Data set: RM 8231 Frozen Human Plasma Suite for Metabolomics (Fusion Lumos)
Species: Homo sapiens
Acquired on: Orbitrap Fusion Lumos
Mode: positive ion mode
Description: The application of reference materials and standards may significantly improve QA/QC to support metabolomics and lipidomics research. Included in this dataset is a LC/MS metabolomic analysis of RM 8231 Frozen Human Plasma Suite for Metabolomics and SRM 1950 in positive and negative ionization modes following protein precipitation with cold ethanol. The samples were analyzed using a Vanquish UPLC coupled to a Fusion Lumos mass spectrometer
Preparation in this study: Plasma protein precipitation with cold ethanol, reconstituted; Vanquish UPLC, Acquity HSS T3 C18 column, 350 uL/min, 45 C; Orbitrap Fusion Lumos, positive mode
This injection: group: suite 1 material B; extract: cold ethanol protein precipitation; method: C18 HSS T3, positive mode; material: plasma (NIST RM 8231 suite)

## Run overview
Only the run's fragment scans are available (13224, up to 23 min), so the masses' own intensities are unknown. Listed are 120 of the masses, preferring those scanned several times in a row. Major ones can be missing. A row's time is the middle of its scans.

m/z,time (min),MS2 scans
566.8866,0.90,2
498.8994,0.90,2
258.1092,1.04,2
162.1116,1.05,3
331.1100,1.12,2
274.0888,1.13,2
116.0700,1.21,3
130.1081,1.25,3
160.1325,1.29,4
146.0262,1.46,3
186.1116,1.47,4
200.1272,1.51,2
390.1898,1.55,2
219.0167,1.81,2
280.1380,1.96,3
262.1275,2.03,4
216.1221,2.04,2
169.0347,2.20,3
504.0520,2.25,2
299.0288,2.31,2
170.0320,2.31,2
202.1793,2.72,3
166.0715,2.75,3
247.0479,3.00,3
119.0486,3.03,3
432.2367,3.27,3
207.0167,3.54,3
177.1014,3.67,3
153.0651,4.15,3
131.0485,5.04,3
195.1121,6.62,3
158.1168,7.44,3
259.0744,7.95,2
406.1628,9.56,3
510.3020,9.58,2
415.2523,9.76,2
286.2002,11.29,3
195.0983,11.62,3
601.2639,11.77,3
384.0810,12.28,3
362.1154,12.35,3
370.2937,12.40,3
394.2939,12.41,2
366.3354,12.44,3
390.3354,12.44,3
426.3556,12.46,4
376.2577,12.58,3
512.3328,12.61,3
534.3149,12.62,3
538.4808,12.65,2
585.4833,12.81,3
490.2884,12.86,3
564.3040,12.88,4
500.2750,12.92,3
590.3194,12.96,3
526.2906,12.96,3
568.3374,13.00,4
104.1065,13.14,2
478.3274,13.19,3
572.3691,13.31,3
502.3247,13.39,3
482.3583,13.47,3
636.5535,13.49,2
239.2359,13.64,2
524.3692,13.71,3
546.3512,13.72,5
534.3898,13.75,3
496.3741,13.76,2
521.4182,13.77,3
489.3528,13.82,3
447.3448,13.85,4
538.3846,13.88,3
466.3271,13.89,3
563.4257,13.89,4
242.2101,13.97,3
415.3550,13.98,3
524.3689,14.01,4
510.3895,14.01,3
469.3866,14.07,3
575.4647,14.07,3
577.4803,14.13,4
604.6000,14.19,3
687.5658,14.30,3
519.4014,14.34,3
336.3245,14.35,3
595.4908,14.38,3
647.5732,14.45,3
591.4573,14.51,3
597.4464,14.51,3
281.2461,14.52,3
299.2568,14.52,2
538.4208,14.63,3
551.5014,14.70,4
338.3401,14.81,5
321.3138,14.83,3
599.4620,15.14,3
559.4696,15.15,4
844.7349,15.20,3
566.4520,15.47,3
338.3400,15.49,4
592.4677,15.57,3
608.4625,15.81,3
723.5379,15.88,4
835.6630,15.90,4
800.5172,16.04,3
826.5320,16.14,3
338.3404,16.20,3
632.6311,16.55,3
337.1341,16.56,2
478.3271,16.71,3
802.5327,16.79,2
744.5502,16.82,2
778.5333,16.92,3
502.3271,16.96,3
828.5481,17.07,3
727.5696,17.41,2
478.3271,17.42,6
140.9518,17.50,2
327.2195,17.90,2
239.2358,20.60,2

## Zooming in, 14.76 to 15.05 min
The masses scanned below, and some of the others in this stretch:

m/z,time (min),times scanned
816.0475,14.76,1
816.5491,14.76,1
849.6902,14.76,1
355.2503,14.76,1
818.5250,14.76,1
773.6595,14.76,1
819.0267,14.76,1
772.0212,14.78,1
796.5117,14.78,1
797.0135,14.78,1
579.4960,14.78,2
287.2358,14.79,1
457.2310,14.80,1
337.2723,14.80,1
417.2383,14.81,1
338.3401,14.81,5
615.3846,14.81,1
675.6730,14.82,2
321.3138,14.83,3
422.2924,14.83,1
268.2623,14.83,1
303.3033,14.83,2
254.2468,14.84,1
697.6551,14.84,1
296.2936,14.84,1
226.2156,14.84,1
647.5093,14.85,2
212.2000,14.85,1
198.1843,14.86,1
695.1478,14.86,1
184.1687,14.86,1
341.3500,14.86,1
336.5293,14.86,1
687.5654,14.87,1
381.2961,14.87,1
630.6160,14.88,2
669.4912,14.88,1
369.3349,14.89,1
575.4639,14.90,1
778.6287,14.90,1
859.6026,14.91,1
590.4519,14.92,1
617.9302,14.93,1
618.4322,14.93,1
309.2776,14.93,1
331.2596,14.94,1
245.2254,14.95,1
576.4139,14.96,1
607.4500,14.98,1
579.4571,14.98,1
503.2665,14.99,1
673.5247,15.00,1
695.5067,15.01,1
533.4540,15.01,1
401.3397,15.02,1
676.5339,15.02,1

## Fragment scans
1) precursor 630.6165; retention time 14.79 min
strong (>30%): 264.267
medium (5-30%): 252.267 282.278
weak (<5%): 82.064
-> Cer 18:1;O2/24:1, C42H81NO3, [M+H-H2O]+; ceramide by its class-specific fragments.
Assigned peaks: m/z 252.267 C17H34N+; m/z 264.267 C18H34N+; m/z 282.278 C18H36NO+

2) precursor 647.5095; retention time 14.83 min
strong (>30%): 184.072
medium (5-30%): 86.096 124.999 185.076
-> Fragments are those of a sphingomyelin. Mass fits SM 30:1;O2, C35H71N2O6P, as [M+H]+. Sum composition; the individual chains are not resolved.
Assigned peaks: m/z 86.096 C5H12N+; m/z 124.999 C2H6O4P+; m/z 184.072 C5H15NO4P+

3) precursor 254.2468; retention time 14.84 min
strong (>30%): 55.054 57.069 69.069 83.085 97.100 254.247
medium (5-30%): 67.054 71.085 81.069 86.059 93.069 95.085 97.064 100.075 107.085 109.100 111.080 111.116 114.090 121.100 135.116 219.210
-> A weak lead: FA 16:1 amide, C16H31NO, [M+H]+.
Assigned peaks: m/z 55.054 C4H7+; m/z 57.069 C4H9+; m/z 67.054 C5H7+; m/z 69.069 C5H9+; m/z 71.085 C5H11+; m/z 81.069 C6H9+; m/z 83.085 C6H11+; m/z 86.059 C4H8NO+; m/z 93.069 C7H9+; m/z 95.085 C7H11+; m/z 97.064 C6H9O+; m/z 97.100 C7H13+; m/z 100.075 C5H10NO+; m/z 107.085 C8H11+; m/z 109.100 C8H13+; m/z 111.080 C7H11O+; m/z 111.116 C8H15+; m/z 114.090 C6H12NO+; m/z 121.100 C9H13+; m/z 135.116 C10H15+; m/z 219.210 C16H27+; m/z 254.247 C16H32NO+ (precursor)

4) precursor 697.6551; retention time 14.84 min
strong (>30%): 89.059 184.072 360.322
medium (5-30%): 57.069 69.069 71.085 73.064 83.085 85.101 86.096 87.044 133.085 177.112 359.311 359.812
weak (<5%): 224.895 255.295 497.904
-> Low-mass fragments fit 133.085 C6H13O3+, 89.059 C4H9O2+, 87.044 C4H7O2+, 86.096 C5H12N+, 85.101 C6H13+, 83.085 C6H11+, 73.064 C4H9O+, 71.085 C5H11+, 69.069 C5H9+, 57.069 C4H9+. Often a marker: 133.085 (polyethylene glycol unit), 89.059 (polyethylene glycol unit); isomers are possible. No confident formula. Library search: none.

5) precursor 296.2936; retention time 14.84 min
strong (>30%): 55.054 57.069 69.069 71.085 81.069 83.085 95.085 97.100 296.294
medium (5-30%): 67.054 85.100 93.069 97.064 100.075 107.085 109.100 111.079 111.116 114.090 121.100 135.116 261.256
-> Ion formula C19H38NO+; adduct and structure open. Class: Fatty Acyls.
Assigned peaks: m/z 55.054 C4H7+; m/z 57.069 C4H9+; m/z 67.054 C5H7+; m/z 69.069 C5H9+; m/z 71.085 C5H11+; m/z 81.069 C6H9+; m/z 83.085 C6H11+; m/z 85.100 C6H13+; m/z 93.069 C7H9+; m/z 95.085 C7H11+; m/z 97.064 C6H9O+; m/z 97.100 C7H13+; m/z 100.075 C5H10NO+; m/z 107.085 C8H11+; m/z 109.100 C8H13+; m/z 111.079 C7H11O+; m/z 111.116 C8H15+; m/z 114.090 C6H12NO+; m/z 121.100 C9H13+; m/z 135.116 C10H15+; m/z 261.256 C19H33+; m/z 296.294 C19H38NO+ (precursor)

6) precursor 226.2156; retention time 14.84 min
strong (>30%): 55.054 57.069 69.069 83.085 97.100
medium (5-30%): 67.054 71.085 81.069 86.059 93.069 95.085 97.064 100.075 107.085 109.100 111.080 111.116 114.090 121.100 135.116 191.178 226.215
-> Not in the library, but it fragments like FA 14:1 offset by -0.9840 = +HN -O. Likely C14H27NO, observed as [M+H]+. Suggests O replaced by NH (such as acid to amide).
Assigned peaks: m/z 55.054 C4H7+; m/z 57.069 C4H9+; m/z 67.054 C5H7+; m/z 69.069 C5H9+; m/z 71.085 C5H11+; m/z 81.069 C6H9+; m/z 83.085 C6H11+; m/z 93.069 C7H9+; m/z 95.085 C7H11+; m/z 97.064 C6H9O+; m/z 97.100 C7H13+; m/z 100.075 C5H10NO+; m/z 107.085 C8H11+; m/z 109.100 C8H13+; m/z 111.080 C7H11O+; m/z 111.116 C8H15+; m/z 114.090 C6H12NO+; m/z 121.100 C9H13+; m/z 191.178 C14H23+; m/z 226.215 C14H28NO+ (precursor)

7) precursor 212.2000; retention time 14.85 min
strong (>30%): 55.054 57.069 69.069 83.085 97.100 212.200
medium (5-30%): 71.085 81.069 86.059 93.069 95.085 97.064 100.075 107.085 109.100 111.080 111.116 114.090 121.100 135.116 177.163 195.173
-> Ion formula C13H26NO+; adduct and structure open.
Assigned peaks: m/z 55.054 C4H7+; m/z 57.069 C4H9+; m/z 69.069 C5H9+; m/z 71.085 C5H11+; m/z 81.069 C6H9+; m/z 83.085 C6H11+; m/z 86.059 C4H8NO+; m/z 93.069 C7H9+; m/z 95.085 C7H11+; m/z 97.064 C6H9O+; m/z 97.100 C7H13+; m/z 100.075 C5H10NO+; m/z 107.085 C8H11+; m/z 109.100 C8H13+; m/z 111.080 C7H11O+; m/z 111.116 C8H15+; m/z 114.090 C6H12NO+; m/z 135.116 C10H15+; m/z 177.163 C13H21+; m/z 195.173 C13H23O+; m/z 212.200 C13H26NO+ (precursor)

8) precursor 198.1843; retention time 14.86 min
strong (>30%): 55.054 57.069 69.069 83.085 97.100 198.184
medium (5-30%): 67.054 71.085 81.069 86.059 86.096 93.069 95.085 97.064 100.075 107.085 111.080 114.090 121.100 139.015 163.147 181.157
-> Ion formula C12H24NO+; adduct and structure open.
Assigned peaks: m/z 55.054 C4H7+; m/z 57.069 C4H9+; m/z 67.054 C5H7+; m/z 69.069 C5H9+; m/z 71.085 C5H11+; m/z 81.069 C6H9+; m/z 83.085 C6H11+; m/z 86.059 C4H8NO+; m/z 86.096 C5H12N+; m/z 93.069 C7H9+; m/z 95.085 C7H11+; m/z 97.064 C6H9O+; m/z 97.100 C7H13+; m/z 100.075 C5H10NO+; m/z 107.085 C8H11+; m/z 111.080 C7H11O+; m/z 114.090 C6H12NO+; m/z 121.100 C9H13+; m/z 163.147 C12H19+; m/z 181.157 C12H21O+; m/z 198.184 C12H24NO+ (precursor)
Possible structures for C12H23NO [M+H]+ (probability): Azacyclotridecan-2-one, O=C1CCCCCCCCCCCN1, p=0.44; not listed, p=0.56

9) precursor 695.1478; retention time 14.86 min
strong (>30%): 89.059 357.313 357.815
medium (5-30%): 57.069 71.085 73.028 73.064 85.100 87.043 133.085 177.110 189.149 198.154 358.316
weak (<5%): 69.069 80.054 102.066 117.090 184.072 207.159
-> Low-mass fragments fit 133.085 C6H13O3+, 89.059 C4H9O2+, 87.043 C4H7O2+, 85.100 C6H13+, 73.064 C4H9O+, 73.028 C3H5O2+, 71.085 C5H11+, 57.069 C4H9+. Often a marker: 133.085 (polyethylene glycol unit), 89.059 (polyethylene glycol unit); isomers are possible. No confident formula. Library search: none.

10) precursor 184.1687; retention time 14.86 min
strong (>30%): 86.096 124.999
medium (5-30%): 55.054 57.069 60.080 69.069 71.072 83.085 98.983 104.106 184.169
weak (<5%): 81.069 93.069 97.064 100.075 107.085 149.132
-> Ion formula probably C11H22NO+.
Assigned peaks: m/z 55.054 C4H7+; m/z 57.069 C4H9+; m/z 60.080 C3H10N+; m/z 69.069 C5H9+; m/z 81.069 C6H9+; m/z 83.085 C6H11+; m/z 86.096 C5H12N+; m/z 93.069 C7H9+; m/z 104.106 C5H14NO+; m/z 149.132 C11H17+; m/z 184.169 C11H22NO+ (precursor)

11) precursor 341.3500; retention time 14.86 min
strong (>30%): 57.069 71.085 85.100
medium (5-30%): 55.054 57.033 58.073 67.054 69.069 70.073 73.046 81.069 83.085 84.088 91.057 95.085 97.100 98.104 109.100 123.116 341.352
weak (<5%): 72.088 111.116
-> Low-mass fragments fit 123.116 C9H15+, 109.100 C8H13+, 97.100 C7H13+, 95.085 C7H11+, 85.100 C6H13+, 83.085 C6H11+, 81.069 C6H9+, 71.085 C5H11+, 69.069 C5H9+, 67.054 C5H7+, 57.069 C4H9+, 57.033 C3H5O+, 55.054 C4H7+. Candidate ion formulas, none certain: C21H45N2O+, score 0.48. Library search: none.

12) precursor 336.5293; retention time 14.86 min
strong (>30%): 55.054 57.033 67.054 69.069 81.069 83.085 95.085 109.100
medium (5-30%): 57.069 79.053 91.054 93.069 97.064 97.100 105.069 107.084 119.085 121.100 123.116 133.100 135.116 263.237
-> Low-mass fragments fit 135.116 C10H15+, 133.100 C10H13+, 123.116 C9H15+, 121.100 C9H13+, 119.085 C9H11+, 109.100 C8H13+, 107.084 C8H11+, 105.069 C8H9+, 97.100 C7H13+, 97.064 C6H9O+, 95.085 C7H11+, 93.069 C7H9+, 91.054 C7H7+, 83.085 C6H11+, 81.069 C6H9+, 79.053 C6H7+, 69.069 C5H9+, 67.054 C5H7+, 57.069 C4H9+, 57.033 C3H5O+, 55.054 C4H7+. No confident formula. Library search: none.

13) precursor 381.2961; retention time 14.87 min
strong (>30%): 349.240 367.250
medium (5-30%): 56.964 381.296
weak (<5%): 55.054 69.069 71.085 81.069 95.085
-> Ion formula C21H42NaO4+; adduct and structure open. This ion alone may not settle the call. Much of the strong signal is not assigned to this ion.

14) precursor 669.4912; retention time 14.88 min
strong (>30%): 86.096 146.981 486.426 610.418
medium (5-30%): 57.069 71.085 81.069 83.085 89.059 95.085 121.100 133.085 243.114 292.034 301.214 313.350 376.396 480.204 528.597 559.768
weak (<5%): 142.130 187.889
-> Appears at about the same time as scan 2, and the two masses fit one molecule, C35H71N2O6P, as [M+H]+ there and [M+Na]+ here. So this ion is probably C35H71N2NaO6P+.
Assigned peaks: m/z 57.069 C4H9+; m/z 71.085 C5H11+; m/z 81.069 C6H9+; m/z 83.085 C6H11+; m/z 86.096 C5H12N+; m/z 95.085 C7H11+; m/z 121.100 C9H13+; m/z 146.981 C2H5NaO4P+; m/z 301.214 C20H29O2+

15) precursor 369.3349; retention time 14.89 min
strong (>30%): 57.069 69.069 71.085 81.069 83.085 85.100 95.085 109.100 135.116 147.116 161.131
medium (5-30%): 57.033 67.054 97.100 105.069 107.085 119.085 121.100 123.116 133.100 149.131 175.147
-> Ion formula probably C23H45O3+.
Assigned peaks: m/z 57.033 C3H5O+; m/z 57.069 C4H9+; m/z 67.054 C5H7+; m/z 69.069 C5H9+; m/z 71.085 C5H11+; m/z 81.069 C6H9+; m/z 83.085 C6H11+; m/z 85.100 C6H13+; m/z 95.085 C7H11+; m/z 97.100 C7H13+; m/z 105.069 C8H9+; m/z 107.085 C8H11+; m/z 109.100 C8H13+; m/z 119.085 C9H11+; m/z 121.100 C9H13+; m/z 123.116 C9H15+; m/z 133.100 C10H13+; m/z 135.116 C10H15+; m/z 147.116 C11H15+; m/z 149.131 C11H17+; m/z 161.131 C12H17+; m/z 175.147 C13H19+

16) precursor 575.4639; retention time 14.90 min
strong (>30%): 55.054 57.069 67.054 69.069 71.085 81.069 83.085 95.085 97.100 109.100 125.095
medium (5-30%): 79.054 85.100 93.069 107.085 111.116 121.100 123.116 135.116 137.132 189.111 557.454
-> Ion formula probably C36H63O5+.
Assigned peaks: m/z 55.054 C4H7+; m/z 57.069 C4H9+; m/z 67.054 C5H7+; m/z 69.069 C5H9+; m/z 71.085 C5H11+; m/z 79.054 C6H7+; m/z 81.069 C6H9+; m/z 83.085 C6H11+; m/z 85.100 C6H13+; m/z 93.069 C7H9+; m/z 95.085 C7H11+; m/z 97.100 C7H13+; m/z 107.085 C8H11+; m/z 109.100 C8H13+; m/z 111.116 C8H15+; m/z 121.100 C9H13+; m/z 123.116 C9H15+; m/z 125.095 C8H13O+; m/z 135.116 C10H15+; m/z 137.132 C10H17+; m/z 189.111 C9H17O4+

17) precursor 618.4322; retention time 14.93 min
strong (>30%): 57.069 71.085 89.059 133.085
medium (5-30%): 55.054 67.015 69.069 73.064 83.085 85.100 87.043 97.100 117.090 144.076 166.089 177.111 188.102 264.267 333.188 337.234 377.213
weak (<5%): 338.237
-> Low-mass fragments fit 144.076 C5H10N3O2+, 133.085 C6H13O3+, 117.090 C6H13O2+, 97.100 C7H13+, 89.059 C4H9O2+, 87.043 C4H7O2+, 85.100 C6H13+, 83.085 C6H11+, 73.064 C4H9O+, 71.085 C5H11+, 69.069 C5H9+, 57.069 C4H9+, 55.054 C4H7+. Often a marker: 133.085 (polyethylene glycol unit), 89.059 (polyethylene glycol unit); isomers are possible. Candidate ion formulas, none certain: C34H61NNaO7+, score 0.09. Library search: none.

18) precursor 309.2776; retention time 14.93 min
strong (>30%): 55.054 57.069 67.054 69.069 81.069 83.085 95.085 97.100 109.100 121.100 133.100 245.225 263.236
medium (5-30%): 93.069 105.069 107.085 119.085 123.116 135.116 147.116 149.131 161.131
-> Likely formula C20H36O2 ([M+H]+, ion C20H37O2+). Class: Fatty Acyls.
Assigned peaks: m/z 55.054 C4H7+; m/z 57.069 C4H9+; m/z 67.054 C5H7+; m/z 69.069 C5H9+; m/z 81.069 C6H9+; m/z 83.085 C6H11+; m/z 93.069 C7H9+; m/z 95.085 C7H11+; m/z 97.100 C7H13+; m/z 105.069 C8H9+; m/z 107.085 C8H11+; m/z 109.100 C8H13+; m/z 119.085 C9H11+; m/z 121.100 C9H13+; m/z 123.116 C9H15+; m/z 133.100 C10H13+; m/z 135.116 C10H15+; m/z 147.116 C11H15+; m/z 149.131 C11H17+; m/z 161.131 C12H17+; m/z 245.225 C18H29+

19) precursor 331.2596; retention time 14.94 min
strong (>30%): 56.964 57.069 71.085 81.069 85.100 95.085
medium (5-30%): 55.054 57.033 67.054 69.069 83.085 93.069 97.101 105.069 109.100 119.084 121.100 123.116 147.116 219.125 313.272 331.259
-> Appears at about the same time as scan 18, and together they fit one molecule, C20H36O2, as [M+H]+ there and [M+Na]+ here. That would make the ion C20H36NaO2+.
Assigned peaks: m/z 55.054 C4H7+; m/z 57.033 C3H5O+; m/z 57.069 C4H9+; m/z 67.054 C5H7+; m/z 69.069 C5H9+; m/z 71.085 C5H11+; m/z 81.069 C6H9+; m/z 83.085 C6H11+; m/z 85.100 C6H13+; m/z 93.069 C7H9+; m/z 95.085 C7H11+; m/z 97.101 C7H13+; m/z 105.069 C8H9+; m/z 109.100 C8H13+; m/z 119.084 C9H11+; m/z 121.100 C9H13+; m/z 123.116 C9H15+; m/z 147.116 C11H15+; m/z 331.259 C20H36NaO2+ (precursor)

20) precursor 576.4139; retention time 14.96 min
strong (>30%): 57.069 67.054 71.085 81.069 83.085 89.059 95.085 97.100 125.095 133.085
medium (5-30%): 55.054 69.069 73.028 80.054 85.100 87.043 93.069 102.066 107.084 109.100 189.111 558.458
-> Low-mass fragments fit 133.085 C6H13O3+, 125.095 C8H13O+, 109.100 C8H13+, 107.084 C8H11+, 97.100 C7H13+, 95.085 C7H11+, 93.069 C7H9+, 89.059 C4H9O2+, 87.043 C4H7O2+, 85.100 C6H13+, 83.085 C6H11+, 81.069 C6H9+, 73.028 C3H5O2+, 71.085 C5H11+, 69.069 C5H9+, 67.054 C5H7+, 57.069 C4H9+, 55.054 C4H7+. Often a marker: 133.085 (polyethylene glycol unit), 89.059 (polyethylene glycol unit); isomers are possible. No confident formula. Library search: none.

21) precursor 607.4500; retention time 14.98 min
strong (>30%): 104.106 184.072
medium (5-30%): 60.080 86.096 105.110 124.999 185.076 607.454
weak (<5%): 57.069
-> Likely the lipid LPC 24:1 (C32H64NO7P, [M+H]+). What was isolated is the M+1 isotope of that ion.

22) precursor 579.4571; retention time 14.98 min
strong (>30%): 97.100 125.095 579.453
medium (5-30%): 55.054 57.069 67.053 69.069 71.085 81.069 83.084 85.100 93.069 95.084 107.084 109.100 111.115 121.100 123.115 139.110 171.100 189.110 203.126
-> Ion formula probably C33H64NaO6+. This scan alone may not settle the call.
Assigned peaks: m/z 55.054 C4H7+; m/z 57.069 C4H9+; m/z 67.053 C5H7+; m/z 69.069 C5H9+; m/z 71.085 C5H11+; m/z 81.069 C6H9+; m/z 83.084 C6H11+; m/z 85.100 C6H13+; m/z 93.069 C7H9+; m/z 95.084 C7H11+; m/z 97.100 C7H13+; m/z 107.084 C8H11+; m/z 109.100 C8H13+; m/z 111.115 C8H15+; m/z 121.100 C9H13+; m/z 123.115 C9H15+; m/z 125.095 C8H13O+; m/z 139.110 C9H15O+; m/z 171.100 C9H15O3+; m/z 189.110 C9H17O4+; m/z 203.126 C10H19O4+; m/z 579.453 C33H64NaO6+ (precursor)

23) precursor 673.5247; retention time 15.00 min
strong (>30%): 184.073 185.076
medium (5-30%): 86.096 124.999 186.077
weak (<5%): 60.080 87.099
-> SM 32:2;O2, C37H73N2O6P, [M+H]+; sphingomyelin by its class-specific fragments. Only the total of carbons and double bonds is known.
Assigned peaks: m/z 86.096 C5H12N+; m/z 124.999 C2H6O4P+; m/z 184.073 C5H15NO4P+

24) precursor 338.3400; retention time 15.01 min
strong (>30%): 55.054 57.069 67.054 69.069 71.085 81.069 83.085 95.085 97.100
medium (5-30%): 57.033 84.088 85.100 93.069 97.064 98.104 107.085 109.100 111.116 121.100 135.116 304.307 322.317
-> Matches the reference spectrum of FA 22:1 amide: C22H43NO, ion [M+H]+. The chain is known only by its carbons and double bonds. Belongs to fatty acid amide.
Assigned peaks: m/z 55.054 C4H7+; m/z 57.033 C3H5O+; m/z 57.069 C4H9+; m/z 67.054 C5H7+; m/z 69.069 C5H9+; m/z 71.085 C5H11+; m/z 81.069 C6H9+; m/z 83.085 C6H11+; m/z 85.100 C6H13+; m/z 93.069 C7H9+; m/z 95.085 C7H11+; m/z 97.064 C6H9O+; m/z 97.100 C7H13+; m/z 107.085 C8H11+; m/z 109.100 C8H13+; m/z 111.116 C8H15+; m/z 121.100 C9H13+; m/z 135.116 C10H15+

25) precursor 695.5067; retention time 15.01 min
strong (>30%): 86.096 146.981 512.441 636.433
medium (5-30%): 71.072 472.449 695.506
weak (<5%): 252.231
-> Comes out with scan 23, and the two masses fit one molecule, C37H73N2O6P, as [M+H]+ there and [M+Na]+ here. So this ion is probably C37H73N2NaO6P+.
Assigned peaks: m/z 86.096 C5H12N+; m/z 146.981 C2H5NaO4P+; m/z 252.231 C16H30NO+; m/z 472.449 C32H58NO+; m/z 636.433 C34H64NNaO6P+; m/z 695.506 C37H73N2NaO6P+ (precursor)

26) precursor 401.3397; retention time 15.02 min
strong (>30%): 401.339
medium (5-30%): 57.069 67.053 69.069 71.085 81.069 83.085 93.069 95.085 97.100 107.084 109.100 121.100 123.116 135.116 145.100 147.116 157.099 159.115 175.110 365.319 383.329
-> [M+H]+, C27H44O2, C12(C)CCC(O)CC1=CC(=O)C1C2CCC2(C)C(C(C)CCCC(C)C)CCC12, 7-Oxocholesterol [level 2].
Assigned peaks: m/z 57.069 C4H9+; m/z 67.053 C5H7+; m/z 69.069 C5H9+; m/z 81.069 C6H9+; m/z 83.085 C6H11+; m/z 93.069 C7H9+; m/z 95.085 C7H11+; m/z 107.084 C8H11+; m/z 109.100 C8H13+; m/z 121.100 C9H13+; m/z 123.116 C9H15+; m/z 135.116 C10H15+; m/z 145.100 C11H13+; m/z 147.116 C11H15+; m/z 157.099 C12H13+; m/z 159.115 C12H15+; m/z 175.110 C12H15O+; m/z 365.319 C27H41+; m/z 383.329 C27H43O+; m/z 401.339 C27H45O2+ (precursor)

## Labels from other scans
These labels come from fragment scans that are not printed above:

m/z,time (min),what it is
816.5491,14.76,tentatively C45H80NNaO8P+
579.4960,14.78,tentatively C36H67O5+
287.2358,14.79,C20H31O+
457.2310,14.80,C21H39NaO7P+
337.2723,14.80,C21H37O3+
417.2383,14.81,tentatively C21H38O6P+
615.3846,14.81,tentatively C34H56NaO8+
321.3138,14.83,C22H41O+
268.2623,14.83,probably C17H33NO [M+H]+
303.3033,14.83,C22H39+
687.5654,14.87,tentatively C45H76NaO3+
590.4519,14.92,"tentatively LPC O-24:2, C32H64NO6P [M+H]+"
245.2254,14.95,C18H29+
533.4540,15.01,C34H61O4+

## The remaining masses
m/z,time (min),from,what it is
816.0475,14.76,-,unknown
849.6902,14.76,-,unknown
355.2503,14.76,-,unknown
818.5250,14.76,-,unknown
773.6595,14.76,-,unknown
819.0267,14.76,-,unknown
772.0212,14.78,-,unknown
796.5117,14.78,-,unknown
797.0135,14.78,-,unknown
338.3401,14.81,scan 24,"putatively FA 22:1 amide, C22H43NO [M+H]+, usually a lab contaminant"
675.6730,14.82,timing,"probably [2M+H]+ of the molecule that gives 338.3401 (putatively FA 22:1 amide), usually a lab contaminant"
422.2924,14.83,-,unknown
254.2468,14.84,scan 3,"tentatively FA 16:1 amide, C16H31NO [M+H]+, usually a lab contaminant"
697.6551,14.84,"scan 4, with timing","probably [2M+Na]+ of the molecule that gives 338.3401 (putatively FA 22:1 amide), usually a lab contaminant"
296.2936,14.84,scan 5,C19H38NO+
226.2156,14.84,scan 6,probably C14H27NO [M+H]+
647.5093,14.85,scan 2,"SM 30:1;O2, C35H71N2O6P [M+H]+"
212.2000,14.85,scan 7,C13H26NO+
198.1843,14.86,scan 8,C12H24NO+
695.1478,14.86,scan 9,unknown
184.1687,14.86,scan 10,tentatively C11H22NO+
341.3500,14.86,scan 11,unknown
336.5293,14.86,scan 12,unknown
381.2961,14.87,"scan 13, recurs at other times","probably C21H42NaO4+ (the spectrum may be mixed) (perhaps background, or a peak's tail)"
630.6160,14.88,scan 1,"Cer 18:1;O2/24:1, C42H81NO3 [M+H-H2O]+"
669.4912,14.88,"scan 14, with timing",probably [M+Na]+ of the molecule that gives 647.5093 (SM 30:1;O2)
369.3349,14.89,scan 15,tentatively C23H45O3+
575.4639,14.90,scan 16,tentatively C36H63O5+
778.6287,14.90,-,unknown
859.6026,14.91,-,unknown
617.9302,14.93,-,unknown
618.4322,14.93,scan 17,unknown
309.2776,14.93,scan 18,probably C20H36O2 [M+H]+
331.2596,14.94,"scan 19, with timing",probably [M+Na]+ of the molecule that gives 309.2776 (C20H36O2)
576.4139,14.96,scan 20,unknown
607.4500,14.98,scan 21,perhaps an isotope peak of C32H65NO7P+
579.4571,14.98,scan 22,tentatively C33H64NaO6+
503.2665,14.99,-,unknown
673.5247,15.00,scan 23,"SM 32:2;O2, C37H73N2O6P [M+H]+"
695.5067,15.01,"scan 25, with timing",probably [M+Na]+ of the molecule that gives 673.5247 (SM 32:2;O2)
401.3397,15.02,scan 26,"putatively 7-Oxocholesterol, C27H44O2 [M+H]+"
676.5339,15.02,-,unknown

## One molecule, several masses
- At 14.81 min, 3 masses probably come from one molecule, putatively FA 22:1 amide (C22H43NO), usually a lab contaminant: 338.3401 [M+H]+, 675.6730 [2M+H]+ and 697.6551 [2M+Na]+.
- At 14.85 min, 2 masses probably come from one molecule, SM 30:1;O2 (C35H71N2O6P): 647.5093 [M+H]+ and 669.4912 [M+Na]+.
- At 14.93 min, 2 masses probably come from one molecule, C20H36O2: 309.2776 [M+H]+ and 331.2596 [M+Na]+.
- At 15.00 min, 2 masses probably come from one molecule, SM 32:2;O2 (C37H73N2O6P): 673.5247 [M+H]+ and 695.5067 [M+Na]+.